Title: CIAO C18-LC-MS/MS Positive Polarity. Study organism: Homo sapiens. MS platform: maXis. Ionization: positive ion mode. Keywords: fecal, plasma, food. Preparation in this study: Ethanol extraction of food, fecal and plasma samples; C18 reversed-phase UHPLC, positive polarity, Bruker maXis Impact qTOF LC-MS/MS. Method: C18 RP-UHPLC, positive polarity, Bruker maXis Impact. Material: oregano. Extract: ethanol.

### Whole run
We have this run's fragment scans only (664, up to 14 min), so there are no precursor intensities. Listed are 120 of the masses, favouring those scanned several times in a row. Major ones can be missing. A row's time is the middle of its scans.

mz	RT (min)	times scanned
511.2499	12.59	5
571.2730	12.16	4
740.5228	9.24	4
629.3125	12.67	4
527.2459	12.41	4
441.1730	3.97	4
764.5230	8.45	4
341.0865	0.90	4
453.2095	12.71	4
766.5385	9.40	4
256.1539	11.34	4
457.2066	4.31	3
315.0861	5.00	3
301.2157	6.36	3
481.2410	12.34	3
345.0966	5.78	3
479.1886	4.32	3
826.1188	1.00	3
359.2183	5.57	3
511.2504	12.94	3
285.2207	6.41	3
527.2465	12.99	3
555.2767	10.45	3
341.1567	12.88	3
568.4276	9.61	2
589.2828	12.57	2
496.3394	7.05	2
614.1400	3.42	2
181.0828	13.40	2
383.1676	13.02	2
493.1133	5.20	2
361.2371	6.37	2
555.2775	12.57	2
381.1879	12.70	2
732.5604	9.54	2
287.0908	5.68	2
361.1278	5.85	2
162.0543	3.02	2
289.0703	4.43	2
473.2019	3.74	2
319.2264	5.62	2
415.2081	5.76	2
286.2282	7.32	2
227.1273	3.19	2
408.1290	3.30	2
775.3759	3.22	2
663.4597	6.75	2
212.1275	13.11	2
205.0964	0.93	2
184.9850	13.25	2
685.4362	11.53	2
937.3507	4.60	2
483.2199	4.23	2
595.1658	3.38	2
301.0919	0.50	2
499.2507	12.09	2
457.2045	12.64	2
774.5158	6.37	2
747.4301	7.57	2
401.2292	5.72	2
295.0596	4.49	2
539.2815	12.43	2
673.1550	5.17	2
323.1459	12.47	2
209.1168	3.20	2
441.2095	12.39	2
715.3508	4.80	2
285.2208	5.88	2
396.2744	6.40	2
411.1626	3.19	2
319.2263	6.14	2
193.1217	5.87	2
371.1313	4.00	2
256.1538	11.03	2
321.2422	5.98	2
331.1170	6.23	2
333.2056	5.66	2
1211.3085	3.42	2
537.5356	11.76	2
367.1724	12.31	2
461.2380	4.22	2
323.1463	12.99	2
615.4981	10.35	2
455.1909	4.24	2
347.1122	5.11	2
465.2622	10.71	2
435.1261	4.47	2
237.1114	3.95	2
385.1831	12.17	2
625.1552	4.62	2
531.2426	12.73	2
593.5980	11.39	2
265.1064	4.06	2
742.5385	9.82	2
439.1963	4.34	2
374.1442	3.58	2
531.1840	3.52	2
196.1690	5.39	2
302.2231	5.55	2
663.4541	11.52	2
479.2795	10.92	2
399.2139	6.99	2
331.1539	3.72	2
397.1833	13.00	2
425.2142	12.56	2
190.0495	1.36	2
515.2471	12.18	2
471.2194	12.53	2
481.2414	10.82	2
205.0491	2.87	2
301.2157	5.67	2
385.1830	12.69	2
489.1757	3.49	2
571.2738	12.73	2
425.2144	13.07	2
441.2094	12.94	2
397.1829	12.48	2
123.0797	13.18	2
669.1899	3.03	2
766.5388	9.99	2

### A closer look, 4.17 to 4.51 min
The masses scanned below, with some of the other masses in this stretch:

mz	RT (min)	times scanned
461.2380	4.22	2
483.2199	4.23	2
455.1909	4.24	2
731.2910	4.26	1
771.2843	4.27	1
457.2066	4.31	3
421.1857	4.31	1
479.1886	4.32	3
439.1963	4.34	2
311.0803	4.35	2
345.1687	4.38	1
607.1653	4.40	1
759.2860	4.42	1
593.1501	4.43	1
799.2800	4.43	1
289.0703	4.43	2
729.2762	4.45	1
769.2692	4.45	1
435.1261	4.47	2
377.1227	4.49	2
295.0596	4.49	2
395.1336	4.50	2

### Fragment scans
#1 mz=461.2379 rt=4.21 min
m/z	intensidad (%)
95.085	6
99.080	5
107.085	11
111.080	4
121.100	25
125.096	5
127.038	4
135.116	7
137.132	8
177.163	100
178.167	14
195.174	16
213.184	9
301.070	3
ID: Likely formula C22H36O10 ([M+H]+, ion C22H37O10+).
Peak assignments: 95.085: C7H11+; 99.080: C6H11O+; 107.085: C8H11+; 111.080: C7H11O+; 121.100: C9H13+; 125.096: C8H13O+; 127.038: C6H7O3+; 135.116: C10H15+; 137.132: C10H17+; 177.163: C13H21+; 195.174: C13H23O+; 213.184: C13H25O2+

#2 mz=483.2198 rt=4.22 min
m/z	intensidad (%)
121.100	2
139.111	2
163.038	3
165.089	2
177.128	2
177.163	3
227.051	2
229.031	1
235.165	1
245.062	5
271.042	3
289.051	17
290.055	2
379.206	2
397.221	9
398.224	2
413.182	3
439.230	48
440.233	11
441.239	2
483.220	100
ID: Comes out with scan 1, and the two masses fit one molecule, C22H36O10, as [M+H]+ there and [M+Na]+ here. So this ion is probably C22H36NaO10+.
Peak assignments: 139.111: C9H15O+; 163.038: C9H7O3+; 177.163: C13H21+; 227.051: C8H12NaO6+; 245.062: C8H14NaO7+; 271.042: C9H12NaO8+; 289.051: C9H14NaO9+; 397.221: C21H33O7+ (CH3NaO3 lost); 439.230: C21H36NaO8+ (CO2 lost); 483.220: C22H36NaO10+ precursor

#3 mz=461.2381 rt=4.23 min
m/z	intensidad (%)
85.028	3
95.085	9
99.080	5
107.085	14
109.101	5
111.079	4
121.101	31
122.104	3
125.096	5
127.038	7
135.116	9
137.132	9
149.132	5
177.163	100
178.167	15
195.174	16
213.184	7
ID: Ion formula C22H37O10+; adduct and structure open.
Peak assignments: 95.085: C7H11+; 99.080: C6H11O+; 107.085: C8H11+; 109.101: C8H13+; 121.101: C9H13+; 125.096: C8H13O+; 127.038: C6H7O3+; 135.116: C10H15+; 137.132: C10H17+; 149.132: C11H17+; 177.163: C13H21+; 195.174: C13H23O+; 213.184: C13H25O2+

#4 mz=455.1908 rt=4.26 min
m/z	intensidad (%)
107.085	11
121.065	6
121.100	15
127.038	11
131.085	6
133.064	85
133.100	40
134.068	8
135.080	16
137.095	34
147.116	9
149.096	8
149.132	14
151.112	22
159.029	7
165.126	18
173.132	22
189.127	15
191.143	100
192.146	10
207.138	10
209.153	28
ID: Ion formula probably C22H31O10+.
Peak assignments: 107.085: C8H11+; 121.065: C8H9O+; 121.100: C9H13+; 127.038: C6H7O3+; 131.085: C10H11+; 133.064: C9H9O+; 133.100: C10H13+; 135.080: C9H11O+; 137.095: C9H13O+; 147.116: C11H15+; 149.096: C10H13O+; 149.132: C11H17+; 151.112: C10H15O+; 159.029: C6H7O5+; 165.126: C11H17O+; 173.132: C13H17+; 189.127: C13H17O+; 191.143: C13H19O+; 207.138: C13H19O2+; 209.153: C13H21O2+

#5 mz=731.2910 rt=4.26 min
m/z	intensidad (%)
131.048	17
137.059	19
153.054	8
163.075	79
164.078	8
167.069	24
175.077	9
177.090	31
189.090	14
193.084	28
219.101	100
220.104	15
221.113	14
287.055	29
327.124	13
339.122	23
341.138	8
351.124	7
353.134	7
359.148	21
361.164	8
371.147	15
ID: Ion formula C37H47O15+; adduct and structure open.
Peak assignments: 131.048: C9H7O+; 153.054: C8H9O3+; 163.075: C10H11O2+; 167.069: C9H11O3+; 177.090: C11H13O2+; 189.090: C12H13O2+; 193.084: C11H13O3+; 219.101: C13H15O3+; 287.055: C15H11O6+; 339.122: C20H19O5+; 341.138: C20H21O5+; 359.148: C20H23O6+; 361.164: C20H25O6+; 371.147: C21H23O6+

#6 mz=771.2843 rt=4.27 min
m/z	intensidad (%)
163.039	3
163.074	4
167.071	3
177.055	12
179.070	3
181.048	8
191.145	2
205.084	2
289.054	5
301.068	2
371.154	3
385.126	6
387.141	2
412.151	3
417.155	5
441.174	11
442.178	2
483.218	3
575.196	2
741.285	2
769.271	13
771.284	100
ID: Small ions: 167.071 C9H11O3+. No formula scored well. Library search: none.

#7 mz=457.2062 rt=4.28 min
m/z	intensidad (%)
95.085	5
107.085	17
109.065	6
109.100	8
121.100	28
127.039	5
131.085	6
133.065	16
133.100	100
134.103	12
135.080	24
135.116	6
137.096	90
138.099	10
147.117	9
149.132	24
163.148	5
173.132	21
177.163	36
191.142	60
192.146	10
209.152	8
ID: Likely formula C22H32O10 ([M+H]+, ion C22H33O10+).
Structure candidates for C22H32O10 [M+H]+, most likely first: CC1=CC(=O)CC(C)(C)C1C=CC(C)OC1OC(COC(=O)CC(=O)O)C(O)C(O)C1O (in silico): 0.22; something else: 0.78
Peak assignments: 95.085: C7H11+; 107.085: C8H11+; 109.065: C7H9O+; 109.100: C8H13+; 121.100: C9H13+; 127.039: C6H7O3+; 131.085: C10H11+; 133.065: C9H9O+; 133.100: C10H13+; 135.080: C9H11O+; 135.116: C10H15+; 137.096: C9H13O+; 147.117: C11H15+; 149.132: C11H17+; 163.148: C12H19+; 173.132: C13H17+; 177.163: C13H21+; 191.142: C13H19O+; 209.152: C13H21O2+

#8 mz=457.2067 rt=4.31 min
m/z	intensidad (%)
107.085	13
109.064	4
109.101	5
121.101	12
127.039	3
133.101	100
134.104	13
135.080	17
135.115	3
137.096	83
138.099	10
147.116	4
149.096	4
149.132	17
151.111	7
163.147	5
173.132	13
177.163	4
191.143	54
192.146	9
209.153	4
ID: Ion formula C22H33O10+; adduct and structure open. Class: Fatty Acyls.
Peak assignments: 107.085: C8H11+; 109.064: C7H9O+; 109.101: C8H13+; 121.101: C9H13+; 133.101: C10H13+; 135.080: C9H11O+; 137.096: C9H13O+; 147.116: C11H15+; 149.132: C11H17+; 151.111: C10H15O+; 163.147: C12H19+; 173.132: C13H17+; 191.143: C13H19O+

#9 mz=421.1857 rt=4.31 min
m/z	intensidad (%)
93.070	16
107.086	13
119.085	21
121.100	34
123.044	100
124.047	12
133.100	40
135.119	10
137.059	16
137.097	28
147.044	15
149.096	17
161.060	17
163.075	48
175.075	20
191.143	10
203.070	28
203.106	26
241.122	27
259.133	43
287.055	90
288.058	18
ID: Likely formula C22H28O8 ([M+H]+, ion C22H29O8+).
Peak assignments: 93.070: C7H9+; 119.085: C9H11+; 121.100: C9H13+; 133.100: C10H13+; 147.044: C9H7O2+; 149.096: C10H13O+; 161.060: C10H9O2+; 163.075: C10H11O2+; 175.075: C11H11O2+; 191.143: C13H19O+; 203.070: C12H11O3+; 203.106: C13H15O2+; 241.122: C16H17O2+

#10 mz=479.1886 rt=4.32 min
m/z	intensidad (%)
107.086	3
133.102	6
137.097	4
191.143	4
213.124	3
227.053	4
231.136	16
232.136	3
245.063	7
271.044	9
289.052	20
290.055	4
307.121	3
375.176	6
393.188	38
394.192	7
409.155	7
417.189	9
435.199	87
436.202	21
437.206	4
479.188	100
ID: Elutes with scan 7, and the two masses fit one molecule, C22H32O10, as [M+H]+ there and [M+Na]+ here. So this ion is probably C22H32NaO10+.
Structure candidates for C22H32O10 [M+Na]+, most likely first: CC1=CC(=O)CC(C)(C)C1C=CC(C)OC1OC(COC(=O)CC(=O)O)C(O)C(O)C1O (in silico): 0.19; something else: 0.81
Peak assignments: 133.102: C10H13+; 227.053: C10H11O6+; 245.063: C8H14NaO7+; 271.044: C11H11O8+; 417.189: C21H30NaO7+ (CH2O3 lost); 435.199: C21H32NaO8+ (CO2 lost); 479.188: C22H32NaO10+ precursor

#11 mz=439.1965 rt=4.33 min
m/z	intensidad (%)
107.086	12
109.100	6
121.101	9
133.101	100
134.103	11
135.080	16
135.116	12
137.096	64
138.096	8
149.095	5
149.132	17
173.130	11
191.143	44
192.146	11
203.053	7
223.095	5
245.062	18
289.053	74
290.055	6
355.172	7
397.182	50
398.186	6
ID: Ion formula C22H31O9+; adduct and structure open. Another ion of the same compound would help confirm this.
Peak assignments: 107.086: C8H11+; 109.100: C8H13+; 121.101: C9H13+; 133.101: C10H13+; 135.080: C9H11O+; 135.116: C10H15+; 137.096: C9H13O+; 149.095: C10H13O+; 149.132: C11H17+; 191.143: C13H19O+; 223.095: C12H15O4+; 289.053: C11H13O9+; 355.172: C18H27O7+ (C4H4O2 lost); 397.182: C20H29O8+ (C2H2O lost)

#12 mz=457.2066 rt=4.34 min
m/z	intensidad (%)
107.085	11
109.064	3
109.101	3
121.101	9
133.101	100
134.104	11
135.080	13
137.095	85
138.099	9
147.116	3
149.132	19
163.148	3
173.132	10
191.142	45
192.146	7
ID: Ion formula C22H33O10+; adduct and structure open. Class: Fatty Acyls.
Peak assignments: 107.085: C8H11+; 121.101: C9H13+; 133.101: C10H13+; 135.080: C9H11O+; 137.095: C9H13O+; 149.132: C11H17+; 173.132: C13H17+; 191.142: C13H19O+

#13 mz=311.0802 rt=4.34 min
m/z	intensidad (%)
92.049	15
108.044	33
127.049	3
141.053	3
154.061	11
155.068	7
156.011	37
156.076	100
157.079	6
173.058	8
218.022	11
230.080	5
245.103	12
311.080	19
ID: Likely Sulfadimethoxine, COc1cc(NS(=O)(=O)c2ccc(N)cc2)nc(OC)n1 (C12H14N4O4S, [M+H]+). Class: Benzene and substituted derivatives.
Structure candidates for C12H14N4O4S [M+H]+, most likely first: Sulfadimethoxine, COc1cc(NS(=O)(=O)c2ccc(N)cc2)nc(OC)n1: 0.79; sulphamoprine, COc1cc(OC)nc(NS(=O)(=O)c2ccc(N)cc2)n1: 0.09; Sulfadoxine, COc1ncnc(NS(=O)(=O)c2ccc(N)cc2)c1OC: 0.05; something else: 0.07
Peak assignments: 92.049: C6H6N+ (piece *c1ccc(N)cc1); 108.044: C6H6NO+; 154.061: C6H8N3O2+ (piece *Nc1cc(OC)nc(OC)n1); 156.011: C6H6NO2S+ (piece *S(=O)(=O)c1ccc(N)cc1); 156.076: C6H10N3O2+ (piece *Nc1cc(OC)nc(OC)n1); 218.022: C6H8N3O4S+ (piece *S(=O)(=O)Nc1cc(OC)nc(OC)n1); 245.103: C12H13N4O2+ (H2O2S lost); 311.080: C12H15N4O4S+ precursor

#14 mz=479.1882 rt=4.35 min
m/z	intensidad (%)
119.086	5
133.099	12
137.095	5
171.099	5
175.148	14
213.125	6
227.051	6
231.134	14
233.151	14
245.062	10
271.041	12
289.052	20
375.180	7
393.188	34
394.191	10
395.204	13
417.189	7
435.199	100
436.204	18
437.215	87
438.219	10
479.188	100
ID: Comes out with scan 7, and the two masses fit one molecule, C22H32O10, as [M+H]+ there and [M+Na]+ here. So this ion is probably C22H32NaO10+.
Structure candidates for C22H32O10 [M+Na]+, most likely first: CC1=CC(=O)CC(C)(C)C1C=CC(C)OC1OC(COC(=O)CC(=O)O)C(O)C(O)C1O (in silico): 0.19; something else: 0.81
Peak assignments: 119.086: C9H11+; 137.095: C9H13O+; 171.099: C7H16NaO3+; 175.148: C13H19+; 213.125: C13H18NaO+; 227.051: C8H12NaO6+; 231.134: C13H20NaO2+; 245.062: C8H14NaO7+; 271.041: C9H12NaO8+; 375.180: C21H27O6+; 393.188: C19H30NaO7+ (C3H2O3 lost); 435.199: C21H32NaO8+ (CO2 lost); 479.188: C22H32NaO10+ precursor

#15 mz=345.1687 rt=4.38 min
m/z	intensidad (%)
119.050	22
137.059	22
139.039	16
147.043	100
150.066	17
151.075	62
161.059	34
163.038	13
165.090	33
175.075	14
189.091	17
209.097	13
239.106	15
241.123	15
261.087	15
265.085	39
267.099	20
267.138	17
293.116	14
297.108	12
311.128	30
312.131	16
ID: Likely formula C20H24O5 ([M+H]+, ion C20H25O5+).
Structure candidates for C20H24O5 [M+H]+, most likely first: COc1ccc(C2Cc3cc(CCCO)cc(OC)c3O2)cc1OC: 0.25; C=CCC12CC=CC(=O)C1(O)OC(c1ccc(OC)c(OC)c1)C2C: 0.08; something else: 0.67
Peak assignments: 139.039: C7H7O3+; 147.043: C9H7O2+; 151.075: C9H11O2+; 161.059: C10H9O2+; 163.038: C9H7O3+; 165.090: C10H13O2+; 175.075: C11H11O2+; 189.091: C12H13O2+; 239.106: C16H15O2+; 265.085: C17H13O3+; 267.099: C17H15O3+; 267.138: C18H19O2+ (C2H6O3 lost); 293.116: C19H17O3+; 311.128: C19H19O4+

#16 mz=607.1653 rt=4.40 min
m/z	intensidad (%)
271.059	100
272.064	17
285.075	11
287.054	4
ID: Ion formula C28H31O15+; adduct and structure open. Class: Flavonoids.
Peak assignments: 271.059: C15H11O5+; 285.075: C16H13O5+

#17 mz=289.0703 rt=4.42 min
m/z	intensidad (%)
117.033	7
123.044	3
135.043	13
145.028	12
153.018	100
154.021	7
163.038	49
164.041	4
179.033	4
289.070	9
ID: [M+H]+, C15H12O6, C1C(=O)c2c(O)cc(O)cc2OC1c1ccc(O)c(O)c1, Eriodictyol [level 2] Could also be O=C1c2cc(O)cc(O)c2OCC1c1ccc(O)c(O)c1. Class: Phenylpropanoids and polyketides > Flavonoids.
Peak assignments: 117.033: C8H5O+; 135.043: C8H7O2+; 145.028: C9H5O2+; 153.018: C7H5O4+; 163.038: C9H7O3+; 179.033: C9H7O4+; 289.070: C15H13O6+ precursor

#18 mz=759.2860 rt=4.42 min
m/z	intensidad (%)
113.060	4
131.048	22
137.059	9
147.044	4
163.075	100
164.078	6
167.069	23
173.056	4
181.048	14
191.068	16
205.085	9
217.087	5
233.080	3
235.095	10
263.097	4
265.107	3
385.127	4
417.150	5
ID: Tentative formulas, best first: C42H44N2NaO10+, score 0.22. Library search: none.

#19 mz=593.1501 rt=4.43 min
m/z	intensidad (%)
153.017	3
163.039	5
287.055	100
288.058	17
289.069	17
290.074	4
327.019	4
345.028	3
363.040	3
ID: Likely formula C27H28O15 ([M+H]+, ion C27H29O15+). Class: Flavonoids.
Peak assignments: 163.039: C9H7O3+; 287.055: C15H11O6+; 289.069: C15H13O6+

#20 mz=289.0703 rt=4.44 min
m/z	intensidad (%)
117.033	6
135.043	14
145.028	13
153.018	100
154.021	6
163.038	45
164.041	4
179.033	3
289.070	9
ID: C15H12O6, seen as [M+H]+. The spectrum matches Eriodictyol, O=C1CC(c2ccc(O)c(O)c2)Oc2cc(O)cc(O)c21 (MSI level 2). The spectrum does not separate it from O=C1c2cc(O)cc(O)c2OCC1c1ccc(O)c(O)c1. Compound class: Phenylpropanoids and polyketides / Flavonoids.
Peak assignments: 117.033: C8H5O+; 135.043: C8H7O2+; 145.028: C9H5O2+; 153.018: C7H5O4+; 163.038: C9H7O3+; 179.033: C9H7O4+; 289.070: C15H13O6+ precursor

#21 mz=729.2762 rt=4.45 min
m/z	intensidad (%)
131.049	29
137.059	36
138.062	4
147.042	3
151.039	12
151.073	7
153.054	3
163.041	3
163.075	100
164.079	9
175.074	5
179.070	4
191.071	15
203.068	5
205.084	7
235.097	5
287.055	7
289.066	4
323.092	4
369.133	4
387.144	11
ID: Ion formula probably C37H45O15+.
Peak assignments: 131.049: C9H7O+; 163.075: C10H11O2+; 175.074: C11H11O2+; 179.070: C10H11O3+; 191.071: C11H11O3+; 203.068: C12H11O3+; 205.084: C12H13O3+; 235.097: C13H15O4+; 287.055: C15H11O6+; 387.144: C21H23O7+

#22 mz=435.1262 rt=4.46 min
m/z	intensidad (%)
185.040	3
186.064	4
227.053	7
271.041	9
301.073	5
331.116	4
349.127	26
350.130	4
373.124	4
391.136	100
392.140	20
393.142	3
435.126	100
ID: Likely formula C19H24O10 ([M+Na]+, ion C19H24NaO10+).
Structure candidates for C19H24O10 [M+Na]+, most likely first: C=CCc1ccc(OC2OC(COC(=O)CC(=O)O)C(O)C(O)C2O)c(OC)c1: 0.45; something else: 0.55
Peak assignments: 271.041: C9H12NaO8+; 349.127: C18H21O7+ (CH3NaO3 lost); 391.136: C18H24NaO8+ (CO2 lost); 435.126: C19H24NaO10+ precursor

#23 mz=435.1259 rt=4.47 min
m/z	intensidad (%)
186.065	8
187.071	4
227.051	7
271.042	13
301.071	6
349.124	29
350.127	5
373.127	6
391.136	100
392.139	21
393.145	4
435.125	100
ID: Likely formula C19H24O10 ([M+Na]+, ion C19H24NaO10+).
Structure candidates for C19H24O10 [M+Na]+, most likely first: C=CCc1ccc(OC2OC(COC(=O)CC(=O)O)C(O)C(O)C2O)c(OC)c1: 0.45; something else: 0.55
Peak assignments: 227.051: C8H12NaO6+; 271.042: C9H12NaO8+; 301.071: C16H13O6+; 349.124: C16H22NaO7+ (C3H2O3 lost); 391.136: C18H24NaO8+ (CO2 lost); 435.125: C19H24NaO10+ precursor

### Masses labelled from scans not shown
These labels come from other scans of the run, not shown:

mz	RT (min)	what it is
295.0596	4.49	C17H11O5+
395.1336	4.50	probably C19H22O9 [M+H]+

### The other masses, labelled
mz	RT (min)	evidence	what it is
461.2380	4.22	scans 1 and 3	probably C22H36O10 [M+H]+
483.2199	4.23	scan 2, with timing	probably [M+Na]+ of the molecule that gives 461.2380 (C22H36O10)
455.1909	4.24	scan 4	tentatively C22H31O10+
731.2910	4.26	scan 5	C37H47O15+
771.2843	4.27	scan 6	unassigned
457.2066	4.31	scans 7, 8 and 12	probably C22H32O10 [M+H]+
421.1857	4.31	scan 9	probably C22H28O8 [M+H]+
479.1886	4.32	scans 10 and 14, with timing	probably [M+Na]+ of the molecule that gives 457.2066 (C22H32O10)
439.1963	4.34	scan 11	probably C22H31O9+
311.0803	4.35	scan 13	likely Sulfadimethoxine, C12H14N4O4S [M+H]+, often an added standard
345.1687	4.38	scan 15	probably C20H24O5 [M+H]+
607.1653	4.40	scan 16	C28H31O15+
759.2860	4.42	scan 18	unassigned
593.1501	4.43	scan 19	probably C27H28O15 [M+H]+
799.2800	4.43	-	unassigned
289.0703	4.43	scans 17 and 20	putatively Eriodictyol or an isomer, C15H12O6 [M+H]+
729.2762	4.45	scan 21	tentatively C37H45O15+
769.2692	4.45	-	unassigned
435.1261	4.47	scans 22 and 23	probably C19H24O10 [M+Na]+
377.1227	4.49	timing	probably [M+H-H2O]+ of the molecule that gives 395.1336 (C19H22O9)

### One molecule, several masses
- At 4.22 min, 2 masses probably come from one molecule, C22H36O10: 461.2380 [M+H]+ and 483.2199 [M+Na]+.
- At 4.31 min, 2 masses probably come from one molecule, C22H32O10: 457.2066 [M+H]+ and 479.1886 [M+Na]+.
- At 4.50 min, 2 masses probably come from one molecule, C19H22O9: 395.1336 [M+H]+ and 377.1227 [M+H-H2O]+.